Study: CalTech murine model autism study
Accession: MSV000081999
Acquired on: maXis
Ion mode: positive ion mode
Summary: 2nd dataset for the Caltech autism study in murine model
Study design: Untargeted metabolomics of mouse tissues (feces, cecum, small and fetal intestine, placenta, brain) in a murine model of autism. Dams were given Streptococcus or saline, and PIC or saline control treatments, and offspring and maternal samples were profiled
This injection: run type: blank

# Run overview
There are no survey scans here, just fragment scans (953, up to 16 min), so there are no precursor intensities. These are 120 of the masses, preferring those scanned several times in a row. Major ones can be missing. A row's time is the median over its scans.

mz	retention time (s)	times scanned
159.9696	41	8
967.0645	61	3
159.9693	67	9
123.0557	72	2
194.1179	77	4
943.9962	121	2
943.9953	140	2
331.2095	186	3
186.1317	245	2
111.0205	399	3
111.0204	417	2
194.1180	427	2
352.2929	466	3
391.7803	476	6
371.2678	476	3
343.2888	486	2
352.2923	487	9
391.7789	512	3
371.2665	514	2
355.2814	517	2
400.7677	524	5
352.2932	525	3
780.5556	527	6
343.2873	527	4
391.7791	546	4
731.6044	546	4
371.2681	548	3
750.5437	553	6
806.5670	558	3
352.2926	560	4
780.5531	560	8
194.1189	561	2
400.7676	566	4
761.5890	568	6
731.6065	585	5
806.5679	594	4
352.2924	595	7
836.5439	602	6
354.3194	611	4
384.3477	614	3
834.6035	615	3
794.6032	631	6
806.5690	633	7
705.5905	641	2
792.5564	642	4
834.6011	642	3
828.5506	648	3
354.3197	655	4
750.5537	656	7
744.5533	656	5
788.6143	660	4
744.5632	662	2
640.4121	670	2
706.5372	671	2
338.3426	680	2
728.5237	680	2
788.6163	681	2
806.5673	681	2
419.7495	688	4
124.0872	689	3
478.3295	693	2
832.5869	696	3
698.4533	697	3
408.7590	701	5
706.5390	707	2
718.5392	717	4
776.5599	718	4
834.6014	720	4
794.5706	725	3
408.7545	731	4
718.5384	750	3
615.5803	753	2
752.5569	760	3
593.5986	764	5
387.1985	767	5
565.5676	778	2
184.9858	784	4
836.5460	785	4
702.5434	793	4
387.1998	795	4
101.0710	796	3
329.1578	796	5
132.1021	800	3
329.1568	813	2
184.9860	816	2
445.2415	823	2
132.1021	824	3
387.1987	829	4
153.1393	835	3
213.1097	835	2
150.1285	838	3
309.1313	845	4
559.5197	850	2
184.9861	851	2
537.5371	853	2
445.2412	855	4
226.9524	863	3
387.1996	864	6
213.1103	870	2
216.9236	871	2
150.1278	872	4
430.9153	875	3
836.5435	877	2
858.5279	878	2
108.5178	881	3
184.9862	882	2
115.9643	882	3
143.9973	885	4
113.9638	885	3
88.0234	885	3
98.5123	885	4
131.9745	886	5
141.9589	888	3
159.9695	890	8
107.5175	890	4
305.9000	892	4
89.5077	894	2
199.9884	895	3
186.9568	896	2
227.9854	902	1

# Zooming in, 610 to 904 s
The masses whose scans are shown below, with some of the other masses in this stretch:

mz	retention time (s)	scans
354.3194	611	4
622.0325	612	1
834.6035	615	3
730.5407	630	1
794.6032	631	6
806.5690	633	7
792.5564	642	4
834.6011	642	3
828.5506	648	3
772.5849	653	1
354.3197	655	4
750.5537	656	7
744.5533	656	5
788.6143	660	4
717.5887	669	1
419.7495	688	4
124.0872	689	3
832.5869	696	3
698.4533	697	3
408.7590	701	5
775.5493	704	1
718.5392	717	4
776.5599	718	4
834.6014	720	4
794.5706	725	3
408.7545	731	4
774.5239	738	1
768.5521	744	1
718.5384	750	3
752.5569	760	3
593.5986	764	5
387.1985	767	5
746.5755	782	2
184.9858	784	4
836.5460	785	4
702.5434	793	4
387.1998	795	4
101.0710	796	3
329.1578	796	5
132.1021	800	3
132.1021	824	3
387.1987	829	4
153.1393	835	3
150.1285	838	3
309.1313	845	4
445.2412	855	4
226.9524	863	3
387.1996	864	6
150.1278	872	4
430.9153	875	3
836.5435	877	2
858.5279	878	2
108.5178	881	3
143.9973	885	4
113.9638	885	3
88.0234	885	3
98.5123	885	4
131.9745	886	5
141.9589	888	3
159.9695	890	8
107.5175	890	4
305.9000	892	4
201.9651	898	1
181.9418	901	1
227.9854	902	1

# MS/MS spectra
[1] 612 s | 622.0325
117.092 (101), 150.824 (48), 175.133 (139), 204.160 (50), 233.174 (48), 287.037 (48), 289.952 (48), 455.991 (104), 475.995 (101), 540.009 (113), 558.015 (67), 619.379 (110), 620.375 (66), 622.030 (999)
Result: Neutral losses: CH2O2 + H2O to 558.015.

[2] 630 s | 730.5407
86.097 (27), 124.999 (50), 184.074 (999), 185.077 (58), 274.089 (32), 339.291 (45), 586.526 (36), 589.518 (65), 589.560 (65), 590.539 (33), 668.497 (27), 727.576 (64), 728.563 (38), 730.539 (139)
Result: The ion is C40H77NO8P+. (p = 0.98). Likely class: Glycerophospholipids.
Peaks: 124.999: C2H6O4P+; 184.074: C5H15NO4P+; 339.291: C21H39O3+; 589.518: C38H69O4+ (C2H8NO4P lost); 730.539: C40H77NO8P+ precursor

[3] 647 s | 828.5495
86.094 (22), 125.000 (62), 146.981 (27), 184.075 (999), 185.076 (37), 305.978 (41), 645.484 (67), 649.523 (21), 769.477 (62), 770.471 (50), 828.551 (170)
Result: The ion is C46H80NNaO8P+. This ion alone may not settle the call. (p = 0.94).
Peaks: 769.477: C43H71NaO8P+ (C3H9N lost); 770.471: C42H70NNaO8P+ (C4H10 lost); 828.551: C46H80NNaO8P+ precursor

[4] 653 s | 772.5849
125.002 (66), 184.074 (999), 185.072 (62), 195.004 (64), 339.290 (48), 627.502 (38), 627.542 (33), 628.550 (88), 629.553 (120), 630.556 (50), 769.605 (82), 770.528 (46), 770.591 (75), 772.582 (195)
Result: The ion is C43H83NO8P+. (p = 0.99).
Peaks: 184.074: C5H15NO4P+; 195.004: C5H8O6P+; 339.290: C21H39O3+; 629.553: C41H73O4+; 772.582: C43H83NO8P+ precursor

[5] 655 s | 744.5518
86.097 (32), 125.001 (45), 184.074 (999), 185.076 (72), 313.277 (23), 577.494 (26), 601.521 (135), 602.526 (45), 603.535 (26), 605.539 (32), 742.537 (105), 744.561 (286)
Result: The ion is C41H79NO8P+. (p = 0.99).
Peaks: 184.074: C5H15NO4P+; 601.521: C39H69O4+

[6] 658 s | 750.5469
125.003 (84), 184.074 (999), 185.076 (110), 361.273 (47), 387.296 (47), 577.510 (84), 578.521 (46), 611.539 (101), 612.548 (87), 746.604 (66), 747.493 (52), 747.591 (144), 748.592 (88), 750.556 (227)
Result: Tentative composition C40H81NO7PS+. A better scan would help confirm this. (p = 0.74).
Peaks: 184.074: C5H15NO4P+; 361.273: C23H37O3+; 611.539: C38H75O3S+ (C2H6NO4P lost); 612.548: C37H75NO3P+ (C3H6O4S lost)

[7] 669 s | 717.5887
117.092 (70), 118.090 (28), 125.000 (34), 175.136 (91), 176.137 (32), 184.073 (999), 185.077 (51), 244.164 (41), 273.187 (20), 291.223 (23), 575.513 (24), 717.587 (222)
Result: sphingomyelin; SM 35:1;O2; C40H81N2O6P; [M+H]+. Sum composition; the individual chains are not resolved.
Peaks: 184.073: C5H15NO4P+; 717.587: C40H82N2O6P+ precursor

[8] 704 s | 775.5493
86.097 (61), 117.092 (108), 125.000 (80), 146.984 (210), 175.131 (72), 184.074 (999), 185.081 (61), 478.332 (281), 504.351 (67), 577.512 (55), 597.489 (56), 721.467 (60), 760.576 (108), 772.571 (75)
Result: No confident match or formula.

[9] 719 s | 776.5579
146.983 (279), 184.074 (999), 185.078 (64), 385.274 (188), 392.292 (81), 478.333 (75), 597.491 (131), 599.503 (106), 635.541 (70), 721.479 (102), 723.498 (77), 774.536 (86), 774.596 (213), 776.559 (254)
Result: Tentative composition C45H79NO7P+. (p = 0.63). Likely class: Glycerophospholipids.
Peaks: 146.983: C4H4O4P+; 385.274: C25H37O3+; 599.503: C39H67O4+ (C6H12NO3P lost); 635.541: C43H71O3+ (C2H8NO4P lost); 776.559: C45H79NO7P+ precursor

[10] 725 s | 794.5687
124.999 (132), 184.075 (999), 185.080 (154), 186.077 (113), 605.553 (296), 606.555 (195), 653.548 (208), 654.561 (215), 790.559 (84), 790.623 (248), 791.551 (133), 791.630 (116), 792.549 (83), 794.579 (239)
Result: The ion is C45H81NO8P+. (p = 0.98).
Peaks: 124.999: C2H6O4P+; 184.075: C12H10NO+; 653.548: C43H73O4+ (C2H8NO4P lost)

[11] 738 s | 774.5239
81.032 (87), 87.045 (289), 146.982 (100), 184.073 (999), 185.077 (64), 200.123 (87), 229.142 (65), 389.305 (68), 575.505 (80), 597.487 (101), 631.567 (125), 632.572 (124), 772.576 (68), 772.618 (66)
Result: The ion is C39H78NNaO10P+. This ion alone may not settle the call. (p = 0.92).
Peaks: 87.045: C4H7O2+; 146.982: C2H5NaO4P+; 389.305: C25H41O3+

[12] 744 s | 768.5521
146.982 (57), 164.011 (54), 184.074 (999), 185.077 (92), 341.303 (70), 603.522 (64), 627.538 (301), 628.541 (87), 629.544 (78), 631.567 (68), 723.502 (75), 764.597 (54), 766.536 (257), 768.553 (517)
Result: The ion is C43H79NO8P+. (p = 0.96).
Peaks: 164.011: C4H7NO4P+; 341.303: C21H41O3+; 627.538: C41H71O4+ (C2H8NO4P lost); 631.567: C41H75O4+ (C2H4NO4P lost); 768.553: C43H79NO8P+ precursor

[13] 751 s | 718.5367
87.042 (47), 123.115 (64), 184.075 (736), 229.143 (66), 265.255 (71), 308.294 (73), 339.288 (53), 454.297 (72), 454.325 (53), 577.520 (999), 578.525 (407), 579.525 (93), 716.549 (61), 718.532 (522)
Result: The ion is C39H77NO8P+. (p = 1.00). Likely class: Glycerophospholipids.
Peaks: 123.115: C9H15+; 184.075: C12H10NO+; 229.143: C12H21O4+; 308.294: C20H38NO+; 339.288: C21H39O3+; 454.325: C22H49NO6P+; 577.520: C37H69O4+ (C2H8NO4P lost); 718.532: C39H77NO8P+ precursor

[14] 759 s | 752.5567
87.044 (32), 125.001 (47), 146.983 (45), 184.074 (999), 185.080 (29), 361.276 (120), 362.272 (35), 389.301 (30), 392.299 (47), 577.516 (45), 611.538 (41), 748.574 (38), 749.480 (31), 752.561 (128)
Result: The ion is C43H79NO7P+. (p = 0.95). Likely class: Glycerophospholipids.
Peaks: 146.983: C4H4O4P+; 184.074: C5H15NO4P+; 577.516: C37H69O4+ (C6H10NO3P lost); 611.538: C41H71O3+ (C2H8NO4P lost); 752.561: C43H79NO7P+ precursor

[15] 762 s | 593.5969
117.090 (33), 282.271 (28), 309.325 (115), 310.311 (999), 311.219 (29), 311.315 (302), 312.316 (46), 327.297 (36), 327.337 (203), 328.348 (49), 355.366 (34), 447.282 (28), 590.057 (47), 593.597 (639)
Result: Tentatively CCCCCCCCCCCCCCCCCC(=O)NCCNC(=O)CCCCCCCCCCCCCCCCC or a related isomer (C38H76N2O2, [M+H]+). (p = 0.62).
Peaks: 309.325: C20H41N2+; 310.311: C20H40NO+; 327.337: C20H43N2O+; 593.597: C38H77N2O2+ precursor

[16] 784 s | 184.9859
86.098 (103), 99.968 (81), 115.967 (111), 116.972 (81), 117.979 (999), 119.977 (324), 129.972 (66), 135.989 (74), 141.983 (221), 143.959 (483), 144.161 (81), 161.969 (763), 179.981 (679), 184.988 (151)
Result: Reads as inorganic or metal-containing ion. (p = 0.80)

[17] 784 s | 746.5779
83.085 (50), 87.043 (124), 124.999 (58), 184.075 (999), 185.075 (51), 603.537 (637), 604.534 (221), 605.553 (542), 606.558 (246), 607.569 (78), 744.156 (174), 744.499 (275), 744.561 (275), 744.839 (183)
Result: No annotation.

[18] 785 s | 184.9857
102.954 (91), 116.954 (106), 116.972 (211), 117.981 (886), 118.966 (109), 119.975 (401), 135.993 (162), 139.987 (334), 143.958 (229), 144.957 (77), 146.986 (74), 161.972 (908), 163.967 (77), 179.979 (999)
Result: Reads as inorganic or metal-containing ion. (p = 0.80)

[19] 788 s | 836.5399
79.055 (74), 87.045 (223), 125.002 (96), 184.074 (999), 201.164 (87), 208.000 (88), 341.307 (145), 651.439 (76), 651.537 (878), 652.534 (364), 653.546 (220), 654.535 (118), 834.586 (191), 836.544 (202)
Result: Level 3: PS 40:6 | C46H78NO10P | [M+H]+. Sum composition; the individual chains are not resolved.
Peaks: 79.055: C6H7+; 87.045: C4H7O2+; 201.164: C15H21+; 208.000: C5H7NO6P+; 651.439: C37H64O7P+ (C9H15NO3 lost); 836.544: C46H79NO10P+ precursor

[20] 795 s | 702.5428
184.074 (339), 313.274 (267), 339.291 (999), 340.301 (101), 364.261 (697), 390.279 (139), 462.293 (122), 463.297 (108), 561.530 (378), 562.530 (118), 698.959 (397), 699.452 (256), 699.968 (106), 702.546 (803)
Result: The ion is C39H77NO7P+. (p = 1.00).
Peaks: 184.074: C5H15NO4P+; 313.274: C19H37O3+; 339.291: C21H39O3+; 340.301: C24H38N+; 462.293: C23H45NO6P+; 702.546: C39H77NO7P+ precursor

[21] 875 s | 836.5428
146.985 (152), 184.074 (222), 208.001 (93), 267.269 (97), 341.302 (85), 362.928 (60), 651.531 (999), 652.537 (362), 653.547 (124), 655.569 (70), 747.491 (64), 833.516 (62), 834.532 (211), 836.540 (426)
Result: Tentative composition C46H79NO10P+.

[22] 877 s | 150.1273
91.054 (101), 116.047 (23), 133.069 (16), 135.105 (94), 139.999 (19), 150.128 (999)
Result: The ion is C10H16N+. (p = 0.99).
Peaks: 91.054: C7H7+ (C3H9N lost); 150.128: C10H16N+ precursor

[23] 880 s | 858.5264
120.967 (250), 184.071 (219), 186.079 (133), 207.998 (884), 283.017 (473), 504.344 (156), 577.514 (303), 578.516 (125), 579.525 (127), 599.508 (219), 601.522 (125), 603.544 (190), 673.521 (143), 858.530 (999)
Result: A weak lead: PS 40:6, C46H78NO10P, [M+Na]+. A better scan would help confirm this. (p = 0.69).
Peaks: 207.998: C3H8NNaO6P+; 858.530: C46H78NNaO10P+ precursor

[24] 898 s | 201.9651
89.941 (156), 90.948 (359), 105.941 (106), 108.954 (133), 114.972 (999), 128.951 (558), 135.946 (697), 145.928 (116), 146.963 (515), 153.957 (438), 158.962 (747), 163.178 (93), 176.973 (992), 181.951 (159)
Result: Reads as inorganic or metal-containing ion. (p = 0.80)

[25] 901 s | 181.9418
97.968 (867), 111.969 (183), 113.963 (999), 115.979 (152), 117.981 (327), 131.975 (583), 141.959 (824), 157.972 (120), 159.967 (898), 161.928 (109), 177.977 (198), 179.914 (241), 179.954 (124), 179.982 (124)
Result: Reads as inorganic or metal-containing ion. (p = 0.80)

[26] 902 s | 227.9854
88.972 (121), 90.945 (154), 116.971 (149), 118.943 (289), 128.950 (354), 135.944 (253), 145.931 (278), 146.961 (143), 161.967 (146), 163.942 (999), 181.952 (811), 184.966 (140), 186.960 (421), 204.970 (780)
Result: Reads as inorganic or metal-containing ion. (p = 0.80)

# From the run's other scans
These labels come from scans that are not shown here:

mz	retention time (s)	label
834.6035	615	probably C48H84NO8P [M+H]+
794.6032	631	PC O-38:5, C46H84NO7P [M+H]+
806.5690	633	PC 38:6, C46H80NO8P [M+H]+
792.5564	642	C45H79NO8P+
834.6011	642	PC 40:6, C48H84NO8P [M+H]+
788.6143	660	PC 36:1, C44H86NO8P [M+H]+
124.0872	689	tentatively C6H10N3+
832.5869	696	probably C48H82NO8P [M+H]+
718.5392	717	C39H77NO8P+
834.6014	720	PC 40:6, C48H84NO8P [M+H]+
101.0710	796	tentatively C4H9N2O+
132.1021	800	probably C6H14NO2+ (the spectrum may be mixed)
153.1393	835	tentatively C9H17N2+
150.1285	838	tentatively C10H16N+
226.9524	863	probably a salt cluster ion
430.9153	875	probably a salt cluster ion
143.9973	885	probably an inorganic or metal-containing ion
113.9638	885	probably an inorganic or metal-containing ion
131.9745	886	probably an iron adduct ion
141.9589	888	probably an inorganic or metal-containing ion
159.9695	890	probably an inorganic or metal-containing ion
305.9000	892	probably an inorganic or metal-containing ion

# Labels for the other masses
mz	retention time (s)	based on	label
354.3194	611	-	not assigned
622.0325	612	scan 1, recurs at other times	not assigned (perhaps background, or a peak's tail)
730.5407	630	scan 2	C40H77NO8P+
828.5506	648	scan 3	probably C46H80NNaO8P+
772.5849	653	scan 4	C43H83NO8P+
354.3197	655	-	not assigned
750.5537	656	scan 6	tentatively C40H81NO7PS+
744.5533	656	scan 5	C41H79NO8P+
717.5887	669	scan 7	SM 35:1;O2, C40H81N2O6P [M+H]+
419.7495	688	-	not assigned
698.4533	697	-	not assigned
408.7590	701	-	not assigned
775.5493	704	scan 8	not assigned
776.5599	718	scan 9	tentatively C45H79NO7P+
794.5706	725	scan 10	C45H81NO8P+
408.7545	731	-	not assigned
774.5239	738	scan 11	probably C39H78NNaO10P+
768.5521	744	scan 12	C43H79NO8P+
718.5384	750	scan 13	C39H77NO8P+
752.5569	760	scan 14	C43H79NO7P+
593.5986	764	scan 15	tentatively CCCCCCCCCCCCCCCCCC(=O)NCCNC(=O)CCCCCCCCCCCCCCCCC or an isomer, C38H76N2O2 [M+H]+, usually a lab contaminant
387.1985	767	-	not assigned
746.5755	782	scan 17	not assigned
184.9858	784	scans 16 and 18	probably an inorganic or metal-containing ion
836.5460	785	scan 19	PS 40:6, C46H78NO10P [M+H]+
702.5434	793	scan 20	C39H77NO7P+
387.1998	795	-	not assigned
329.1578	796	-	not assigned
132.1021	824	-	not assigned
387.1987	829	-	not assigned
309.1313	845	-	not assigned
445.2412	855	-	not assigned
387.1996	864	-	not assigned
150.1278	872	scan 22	C10H16N+
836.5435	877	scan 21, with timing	probably [M+H]+ of the molecule that gives 858.5279 (tentatively PS 40:6)
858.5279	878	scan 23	tentatively PS 40:6, C46H78NO10P [M+Na]+
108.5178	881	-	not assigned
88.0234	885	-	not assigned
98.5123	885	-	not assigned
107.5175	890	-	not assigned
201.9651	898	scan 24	probably an inorganic or metal-containing ion
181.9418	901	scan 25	probably an inorganic or metal-containing ion
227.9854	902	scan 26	probably an inorganic or metal-containing ion

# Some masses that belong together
- At 878 s, 2 masses probably come from one molecule, tentatively PS 40:6 (C46H78NO10P): 858.5279 [M+Na]+ and 836.5435 [M+H]+.